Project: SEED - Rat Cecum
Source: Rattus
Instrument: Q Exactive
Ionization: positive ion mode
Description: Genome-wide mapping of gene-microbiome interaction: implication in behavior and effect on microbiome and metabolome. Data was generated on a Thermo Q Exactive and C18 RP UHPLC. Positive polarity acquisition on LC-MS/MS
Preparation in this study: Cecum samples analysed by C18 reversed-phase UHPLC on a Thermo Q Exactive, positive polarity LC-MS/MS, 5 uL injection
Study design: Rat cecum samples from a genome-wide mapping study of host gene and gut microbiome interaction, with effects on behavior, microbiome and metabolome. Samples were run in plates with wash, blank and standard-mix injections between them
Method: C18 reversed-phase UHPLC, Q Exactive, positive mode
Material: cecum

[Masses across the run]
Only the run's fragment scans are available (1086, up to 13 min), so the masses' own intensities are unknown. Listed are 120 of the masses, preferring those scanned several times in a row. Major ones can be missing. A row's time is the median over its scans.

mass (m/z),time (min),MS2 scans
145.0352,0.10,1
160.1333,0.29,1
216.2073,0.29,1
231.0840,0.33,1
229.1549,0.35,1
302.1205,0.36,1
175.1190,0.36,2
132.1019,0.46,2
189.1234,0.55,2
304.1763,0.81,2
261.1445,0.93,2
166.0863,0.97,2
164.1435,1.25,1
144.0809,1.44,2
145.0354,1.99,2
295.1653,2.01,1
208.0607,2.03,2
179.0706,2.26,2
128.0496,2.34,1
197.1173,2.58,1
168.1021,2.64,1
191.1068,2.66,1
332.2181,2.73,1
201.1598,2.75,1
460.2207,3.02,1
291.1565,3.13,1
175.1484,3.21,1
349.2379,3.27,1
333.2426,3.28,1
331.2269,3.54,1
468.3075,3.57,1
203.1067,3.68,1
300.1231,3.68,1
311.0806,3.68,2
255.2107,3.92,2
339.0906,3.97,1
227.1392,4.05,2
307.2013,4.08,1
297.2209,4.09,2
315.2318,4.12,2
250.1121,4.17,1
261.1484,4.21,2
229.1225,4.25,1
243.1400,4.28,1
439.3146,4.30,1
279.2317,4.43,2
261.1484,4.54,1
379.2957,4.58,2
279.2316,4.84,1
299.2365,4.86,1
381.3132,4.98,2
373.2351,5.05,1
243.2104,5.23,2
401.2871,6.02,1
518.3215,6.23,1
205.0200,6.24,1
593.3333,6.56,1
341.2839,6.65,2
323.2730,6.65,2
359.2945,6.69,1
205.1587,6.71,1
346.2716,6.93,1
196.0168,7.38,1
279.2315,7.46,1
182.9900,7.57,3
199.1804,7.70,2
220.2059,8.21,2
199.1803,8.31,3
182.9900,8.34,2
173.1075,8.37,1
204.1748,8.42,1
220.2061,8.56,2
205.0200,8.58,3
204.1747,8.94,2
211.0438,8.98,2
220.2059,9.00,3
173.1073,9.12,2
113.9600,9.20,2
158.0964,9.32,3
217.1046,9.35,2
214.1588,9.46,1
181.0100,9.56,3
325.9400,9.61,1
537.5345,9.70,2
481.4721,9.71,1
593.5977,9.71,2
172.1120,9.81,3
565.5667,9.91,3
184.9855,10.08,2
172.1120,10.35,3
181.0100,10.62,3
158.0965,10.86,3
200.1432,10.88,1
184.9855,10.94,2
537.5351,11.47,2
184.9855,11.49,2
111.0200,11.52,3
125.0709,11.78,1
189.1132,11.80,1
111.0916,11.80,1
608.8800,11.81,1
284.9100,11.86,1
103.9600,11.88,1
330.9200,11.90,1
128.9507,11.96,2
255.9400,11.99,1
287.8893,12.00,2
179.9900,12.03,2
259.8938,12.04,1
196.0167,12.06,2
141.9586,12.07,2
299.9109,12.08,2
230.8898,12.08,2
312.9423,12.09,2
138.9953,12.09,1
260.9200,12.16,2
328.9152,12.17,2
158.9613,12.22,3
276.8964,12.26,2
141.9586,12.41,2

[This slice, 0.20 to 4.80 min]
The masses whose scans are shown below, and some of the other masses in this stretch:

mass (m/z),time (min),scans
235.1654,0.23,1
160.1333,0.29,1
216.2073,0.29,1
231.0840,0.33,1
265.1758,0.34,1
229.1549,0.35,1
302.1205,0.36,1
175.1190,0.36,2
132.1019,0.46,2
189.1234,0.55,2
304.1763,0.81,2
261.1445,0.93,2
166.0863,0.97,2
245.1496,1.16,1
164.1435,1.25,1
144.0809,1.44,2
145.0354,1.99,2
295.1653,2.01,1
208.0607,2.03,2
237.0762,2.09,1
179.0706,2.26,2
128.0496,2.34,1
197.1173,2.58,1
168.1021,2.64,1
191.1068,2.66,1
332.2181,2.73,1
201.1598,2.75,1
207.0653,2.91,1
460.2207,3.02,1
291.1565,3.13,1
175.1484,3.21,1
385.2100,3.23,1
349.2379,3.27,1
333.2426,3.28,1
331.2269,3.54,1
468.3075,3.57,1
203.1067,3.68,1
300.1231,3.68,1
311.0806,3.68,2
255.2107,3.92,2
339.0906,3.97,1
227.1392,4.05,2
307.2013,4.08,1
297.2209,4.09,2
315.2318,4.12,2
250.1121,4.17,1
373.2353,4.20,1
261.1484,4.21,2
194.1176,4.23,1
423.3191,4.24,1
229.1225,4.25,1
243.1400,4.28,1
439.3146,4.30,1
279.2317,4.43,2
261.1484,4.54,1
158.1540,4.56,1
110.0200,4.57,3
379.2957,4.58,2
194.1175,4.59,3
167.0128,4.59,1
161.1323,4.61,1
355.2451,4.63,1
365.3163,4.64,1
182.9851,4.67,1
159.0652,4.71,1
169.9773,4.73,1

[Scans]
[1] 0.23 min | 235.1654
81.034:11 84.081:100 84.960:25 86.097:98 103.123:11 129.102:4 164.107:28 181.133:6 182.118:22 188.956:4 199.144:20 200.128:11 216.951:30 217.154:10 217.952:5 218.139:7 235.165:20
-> C10H23N2O4+; most likely C10H22N2O4 as [M+H]+. No structure assigned.
Chance of each structure for C10H22N2O4 [M+H]+:
- 1-(5-aminopentylamino)-3,4,5-trihydroxypentan-2-one, NCCCCCNCC(=O)C(O)C(O)CO 0.39
- NCCCCCNCC1OC(O)C(O)C1O (in silico) 0.03
- other 0.58
Peak assignments:
- 235.165 C10H23N2O4+ precursor
- 218.139 C10H20NO4+ (loss of NH3)
- 217.154 C10H21N2O3+ (loss of H2O)
- 200.128 C10H18NO3+ (loss of H2O + NH3)
- 199.144 C10H19N2O2+ (loss of 2 H2O)
- 182.118 C10H16NO2+ (loss of 2 H2O + NH3)
- 181.133 C10H17N2O+ (loss of 3 H2O)
- 164.107 C10H14NO+
- 129.102 C6H13N2O+
- 103.123 C5H15N2+
- 86.097 C5H12N+
- 84.081 C5H10N+
- 81.034 C5H5O+

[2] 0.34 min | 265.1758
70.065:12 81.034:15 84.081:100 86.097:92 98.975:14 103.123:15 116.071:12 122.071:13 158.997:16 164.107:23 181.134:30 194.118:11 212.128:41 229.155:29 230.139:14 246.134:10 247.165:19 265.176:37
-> C11H25N2O5+; most likely C11H24N2O5 as [M+H]+. No structure assigned.
Chance of each structure for C11H24N2O5 [M+H]+:
- NCCCCCNCC(=O)C(O)C(O)C(O)CO (in silico) 0.13
- NCCCCCNC(C=O)C(O)C(O)C(O)CO (in silico) 0.03
- other 0.84
Peak assignments:
- 265.176 C11H25N2O5+ precursor
- 247.165 C11H23N2O4+ (loss of H2O)
- 230.139 C11H20NO4+ (loss of H2O + NH3)
- 229.155 C11H21N2O3+ (loss of 2 H2O)
- 212.128 C11H18NO3+ (loss of 2 H2O + NH3)
- 194.118 C11H16NO2+
- 181.134 C10H17N2O+
- 164.107 C10H14NO+
- 116.071 C5H10NO2+
- 103.123 C5H15N2+
- 86.097 C5H12N+
- 84.081 C5H10N+
- 81.034 C5H5O+
- 70.065 C4H8N+

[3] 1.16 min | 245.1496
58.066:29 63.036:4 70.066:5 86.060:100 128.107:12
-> C11H21N2O4+; most likely C11H20N2O4 as [M+H]+. No structure assigned. Class: Carboxylic acids and derivatives.
Chance of each structure for C11H20N2O4 [M+H]+:
- Hydroxyprolyl-Isoleucine, CCC(C)C(NC(=O)C1CC(O)CN1)C(=O)O 0.08
- hydroxyprolyl-l-leucine, CC(C)CC(NC(=O)C1CC(O)CN1)C(=O)O 0.07
- other 0.85
Peak assignments:
- 128.107 C7H14NO+
- 86.060 C4H8NO+
- 70.066 C4H8N+
- 58.066 C3H8N+

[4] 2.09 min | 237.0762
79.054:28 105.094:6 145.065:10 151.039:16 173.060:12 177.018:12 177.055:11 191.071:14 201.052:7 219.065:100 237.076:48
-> C12H13O5+; most likely C12H12O5 as [M+H]+. No structure assigned.
Peak assignments:
- 237.076 C12H13O5+ precursor
- 219.065 C12H11O4+ (loss of H2O)
- 177.055 C10H9O3+ (loss of C2H4O2)
- 177.018 C9H5O4+ (loss of C3H8O)
- 173.060 C11H9O2+ (loss of CH2O2 + H2O)
- 151.039 C8H7O3+ (loss of C4H6O2)
- 145.065 C10H9O+ (loss of C2H4O4)
- 79.054 C6H7+

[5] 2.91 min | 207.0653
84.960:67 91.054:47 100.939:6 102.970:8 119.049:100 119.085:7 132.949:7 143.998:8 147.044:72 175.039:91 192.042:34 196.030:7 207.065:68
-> Ion formula C11H11O4+; adduct and structure open.
Peak assignments:
- 207.065 C11H11O4+ precursor
- 192.042 C10H8O4+•
- 175.039 C10H7O3+ (loss of CH4O)
- 147.044 C9H7O2+ (loss of C2H4O2)
- 119.085 C9H11+ (loss of C2O4)
- 119.049 C8H7O+ (loss of C3H4O3)
- 91.054 C7H7+

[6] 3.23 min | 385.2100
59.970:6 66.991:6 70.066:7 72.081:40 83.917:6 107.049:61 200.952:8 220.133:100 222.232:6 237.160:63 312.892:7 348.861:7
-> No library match. Ranked ion formulas (unconfirmed): C20H30N2NaO4+, score 0.11. Fragments with one fitting formula: 107.049 C7H7O+, 72.081 C4H10N+, 70.066 C4H8N+.

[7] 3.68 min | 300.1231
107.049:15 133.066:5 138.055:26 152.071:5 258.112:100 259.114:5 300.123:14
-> C17H18NO4+; most likely C17H17NO4 as [M+H]+. No structure assigned.
Chance of each structure for C17H17NO4 [M+H]+:
- CC(=O)N1CC(c2ccc(O)cc2)Cc2c(O)cc(O)cc21 (in silico) 0.06
- CC(=O)Nc1cc2c(cc1O)OCC(c1ccc(O)cc1)C2 (in silico) 0.05
- other 0.89
Peak assignments:
- 300.123 C17H18NO4+ precursor
- 258.112 C15H16NO3+ (loss of C2H2O)
- 152.071 C8H10NO2+
- 138.055 C7H8NO2+
- 133.066 C9H9O+
- 107.049 C7H7O+

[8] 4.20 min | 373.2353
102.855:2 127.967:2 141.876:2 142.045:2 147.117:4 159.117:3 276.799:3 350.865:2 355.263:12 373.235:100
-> Best ion formula, uncertain: C21H34NaO4+.

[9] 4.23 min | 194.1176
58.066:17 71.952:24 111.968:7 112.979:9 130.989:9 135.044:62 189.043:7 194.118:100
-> C11H16NO2+; most likely C11H16NO2 as [M]+. No structure assigned.
Chance of each structure for C11H16NO2 [M]+:
- (4-carboxyphenyl)methyl-trimethylazanium, C[N+](C)(C)Cc1ccc(C(=O)O)cc1 0.48
- (3-carboxyphenyl)methyl-trimethylazanium, C[N+](C)(C)Cc1cccc(C(=O)O)c1 0.03
- other 0.49
Peak assignments:
- 194.118 C11H16NO2+ precursor
- 135.044 C8H7O2+ (loss of C3H9N)
- 58.066 C3H8N+

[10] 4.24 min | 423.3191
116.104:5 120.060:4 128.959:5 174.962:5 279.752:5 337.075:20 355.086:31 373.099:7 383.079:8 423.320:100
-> Ion formula C22H44N2NaO4+; adduct and structure open. Another ion of the same compound would help confirm this.

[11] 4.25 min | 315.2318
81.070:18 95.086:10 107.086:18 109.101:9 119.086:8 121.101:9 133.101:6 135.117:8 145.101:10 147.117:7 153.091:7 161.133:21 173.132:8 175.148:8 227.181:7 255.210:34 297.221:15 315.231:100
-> Ion formula C21H31O2+; adduct and structure open.
Peak assignments:
- 315.231 C21H31O2+ precursor
- 297.221 C21H29O+ (loss of H2O)
- 175.148 C13H19+
- 173.132 C13H17+
- 161.133 C12H17+
- 153.091 C9H13O2+
- 147.117 C11H15+
- 145.101 C11H13+
- 135.117 C10H15+
- 133.101 C10H13+
- 121.101 C9H13+
- 119.086 C9H11+
- 109.101 C8H13+
- 107.086 C8H11+
- 95.086 C7H11+
- 81.070 C6H9+

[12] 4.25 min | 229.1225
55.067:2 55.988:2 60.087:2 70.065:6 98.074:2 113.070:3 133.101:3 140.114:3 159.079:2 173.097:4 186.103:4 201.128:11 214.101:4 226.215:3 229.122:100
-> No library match. Formula: undetermined. Precursor loses CO to 201.128. Fragments with one fitting formula: 133.101 C10H13+, 70.065 C4H8N+. Commonly read as 70.065 (proline immonium), though other structures fit.

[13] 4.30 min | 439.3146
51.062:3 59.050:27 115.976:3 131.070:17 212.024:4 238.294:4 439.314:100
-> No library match. Formula: undetermined. Fragments with one fitting formula: 131.070 C6H11O3+, 59.050 C3H7O+.

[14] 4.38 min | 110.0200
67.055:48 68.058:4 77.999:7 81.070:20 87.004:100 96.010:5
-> Likely inorganic or metal-containing ion. A better scan would help confirm this.

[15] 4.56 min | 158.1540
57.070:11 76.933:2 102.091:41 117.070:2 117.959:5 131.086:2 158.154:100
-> C9H20NO+; most likely C9H19NO as [M+H]+. No structure assigned. A better scan would help confirm this.
Peak assignments:
- 158.154 C9H20NO+ precursor
- 102.091 C5H12NO+ (loss of C4H8)
- 57.070 C4H9+

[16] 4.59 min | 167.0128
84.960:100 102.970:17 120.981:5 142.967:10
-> Likely inorganic or metal-containing ion.

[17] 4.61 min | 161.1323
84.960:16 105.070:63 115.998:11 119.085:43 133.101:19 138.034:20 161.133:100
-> Ion formula C12H17+; adduct and structure open. A better scan would help confirm this.
Peak assignments:
- 161.133 C12H17+ precursor
- 133.101 C10H13+ (loss of C2H4)
- 119.085 C9H11+ (loss of C3H6)
- 105.070 C8H9+ (loss of C4H8)

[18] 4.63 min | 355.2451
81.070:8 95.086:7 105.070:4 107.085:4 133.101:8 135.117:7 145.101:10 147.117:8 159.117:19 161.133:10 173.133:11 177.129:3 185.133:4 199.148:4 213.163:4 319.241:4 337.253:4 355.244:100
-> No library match. Ranked ion formulas (unconfirmed): C24H35S+, score 0.21. Fragments with one fitting formula: 173.133 C13H17+, 161.133 C12H17+, 159.117 C12H15+, 147.117 C11H15+, 145.101 C11H13+, 135.117 C10H15+, 133.101 C10H13+, 107.085 C8H11+, 105.070 C8H9+, 95.086 C7H11+, 81.070 C6H9+.

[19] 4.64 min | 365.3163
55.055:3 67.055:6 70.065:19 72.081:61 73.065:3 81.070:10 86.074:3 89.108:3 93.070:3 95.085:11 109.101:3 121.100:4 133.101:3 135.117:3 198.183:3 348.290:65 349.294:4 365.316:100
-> A weak lead: FA 18:3;O amide of putrescine, C22H40N2O2, [M+H]+.
Peak assignments:
- 365.316 C22H41N2O2+ precursor
- 348.290 C22H38NO2+ (loss of NH3)
- 135.117 C10H15+
- 133.101 C10H13+
- 121.100 C9H13+
- 109.101 C8H13+
- 95.085 C7H11+
- 93.070 C7H9+
- 89.108 C4H13N2+
- 81.070 C6H9+
- 73.065 C4H9O+
- 72.081 C4H10N+
- 70.065 C4H8N+
- 67.055 C5H7+
- 55.055 C4H7+

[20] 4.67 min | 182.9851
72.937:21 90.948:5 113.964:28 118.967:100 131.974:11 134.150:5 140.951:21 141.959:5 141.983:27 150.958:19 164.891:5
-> Likely inorganic or metal-containing ion.

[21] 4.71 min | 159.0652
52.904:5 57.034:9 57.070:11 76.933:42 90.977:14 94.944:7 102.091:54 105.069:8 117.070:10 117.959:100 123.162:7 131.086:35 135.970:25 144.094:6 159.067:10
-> Likely inorganic or metal-containing ion. A better scan would help confirm this.

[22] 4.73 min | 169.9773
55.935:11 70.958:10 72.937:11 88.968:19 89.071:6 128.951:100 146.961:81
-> Likely inorganic or metal-containing ion.

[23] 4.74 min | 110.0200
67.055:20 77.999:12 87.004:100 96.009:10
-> Likely inorganic or metal-containing ion. A better scan would help confirm this.

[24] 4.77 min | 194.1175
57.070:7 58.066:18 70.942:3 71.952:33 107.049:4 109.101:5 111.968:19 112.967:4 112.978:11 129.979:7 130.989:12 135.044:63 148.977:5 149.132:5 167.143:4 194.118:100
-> C11H16NO2+; most likely C11H16NO2 as [M]+. No structure assigned.
Chance of each structure for C11H16NO2 [M]+:
- (4-carboxyphenyl)methyl-trimethylazanium, C[N+](C)(C)Cc1ccc(C(=O)O)cc1 0.48
- (3-carboxyphenyl)methyl-trimethylazanium, C[N+](C)(C)Cc1cccc(C(=O)O)c1 0.03
- other 0.49
Peak assignments:
- 194.118 C11H16NO2+ precursor
- 135.044 C8H7O2+ (loss of C3H9N)
- 109.101 C8H13+ (loss of C3H3NO2)
- 107.049 C7H7O+ (loss of C4H9NO)
- 58.066 C3H8N+
- 57.070 C4H9+

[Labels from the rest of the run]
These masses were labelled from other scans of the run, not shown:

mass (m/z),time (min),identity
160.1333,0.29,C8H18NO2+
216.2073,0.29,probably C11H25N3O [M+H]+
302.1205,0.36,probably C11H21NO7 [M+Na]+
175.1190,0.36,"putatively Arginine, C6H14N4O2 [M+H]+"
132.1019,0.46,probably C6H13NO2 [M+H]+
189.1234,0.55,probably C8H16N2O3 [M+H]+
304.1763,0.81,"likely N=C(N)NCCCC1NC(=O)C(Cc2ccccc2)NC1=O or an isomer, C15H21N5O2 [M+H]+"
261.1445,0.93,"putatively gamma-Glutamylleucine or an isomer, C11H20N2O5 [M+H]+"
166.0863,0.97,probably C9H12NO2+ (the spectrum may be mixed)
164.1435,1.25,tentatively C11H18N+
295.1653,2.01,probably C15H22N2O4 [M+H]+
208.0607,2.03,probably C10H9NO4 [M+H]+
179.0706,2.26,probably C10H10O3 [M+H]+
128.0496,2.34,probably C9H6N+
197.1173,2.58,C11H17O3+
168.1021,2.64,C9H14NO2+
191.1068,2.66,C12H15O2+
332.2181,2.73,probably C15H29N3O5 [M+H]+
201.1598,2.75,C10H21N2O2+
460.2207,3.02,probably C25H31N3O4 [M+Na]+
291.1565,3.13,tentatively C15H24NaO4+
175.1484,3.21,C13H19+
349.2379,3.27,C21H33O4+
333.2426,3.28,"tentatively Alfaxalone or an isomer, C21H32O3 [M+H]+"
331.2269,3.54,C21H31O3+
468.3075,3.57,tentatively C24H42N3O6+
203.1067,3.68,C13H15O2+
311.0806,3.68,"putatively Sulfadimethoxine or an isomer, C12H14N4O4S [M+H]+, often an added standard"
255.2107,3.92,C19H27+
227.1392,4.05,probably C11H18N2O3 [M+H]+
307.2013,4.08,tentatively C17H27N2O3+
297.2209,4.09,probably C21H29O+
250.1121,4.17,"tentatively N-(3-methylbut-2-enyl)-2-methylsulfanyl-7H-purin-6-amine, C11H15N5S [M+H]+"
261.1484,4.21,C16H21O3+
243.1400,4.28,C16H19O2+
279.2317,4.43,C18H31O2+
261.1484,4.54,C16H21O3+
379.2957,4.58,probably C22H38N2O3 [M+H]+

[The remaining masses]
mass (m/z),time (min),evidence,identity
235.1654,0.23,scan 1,probably C10H22N2O4 [M+H]+
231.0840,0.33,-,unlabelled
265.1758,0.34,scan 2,probably C11H24N2O5 [M+H]+
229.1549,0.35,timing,probably [M+H-2H2O]+ of the molecule that gives 265.1758 (C11H24N2O5)
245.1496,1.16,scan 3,probably C11H20N2O4 [M+H]+
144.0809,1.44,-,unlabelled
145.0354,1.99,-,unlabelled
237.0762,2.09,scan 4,probably C12H12O5 [M+H]+
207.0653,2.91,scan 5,C11H11O4+
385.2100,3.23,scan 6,unlabelled
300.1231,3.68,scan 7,probably C17H17NO4 [M+H]+
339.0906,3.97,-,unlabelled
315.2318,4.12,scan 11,C21H31O2+
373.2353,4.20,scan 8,tentatively C21H34NaO4+
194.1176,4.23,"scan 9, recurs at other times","probably C11H16NO2 [M]+ (perhaps background, or a peak's tail)"
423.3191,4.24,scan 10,probably C22H44N2NaO4+
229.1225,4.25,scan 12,unlabelled
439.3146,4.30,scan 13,unlabelled
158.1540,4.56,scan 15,probably C9H19NO [M+H]+
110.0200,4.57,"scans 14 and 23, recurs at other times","probably an inorganic or metal-containing ion (perhaps background, or a peak's tail)"
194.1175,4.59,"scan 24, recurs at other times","probably C11H16NO2 [M]+ (perhaps background, or a peak's tail)"
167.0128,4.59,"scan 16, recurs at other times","probably an inorganic or metal-containing ion (perhaps background, or a peak's tail)"
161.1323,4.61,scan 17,probably C12H17+
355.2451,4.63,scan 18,unlabelled
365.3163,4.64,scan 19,"tentatively FA 18:3;O amide of putrescine, C22H40N2O2 [M+H]+"
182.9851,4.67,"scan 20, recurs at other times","probably an inorganic or metal-containing ion (perhaps background, or a peak's tail)"
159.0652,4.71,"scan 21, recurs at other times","probably an inorganic or metal-containing ion (perhaps background, or a peak's tail)"
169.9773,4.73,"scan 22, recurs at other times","probably an inorganic or metal-containing ion (perhaps background, or a peak's tail)"

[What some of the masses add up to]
- At 0.34 min, 2 masses probably come from one molecule, C11H24N2O5: 265.1758 [M+H]+ and 229.1549 [M+H-2H2O]+.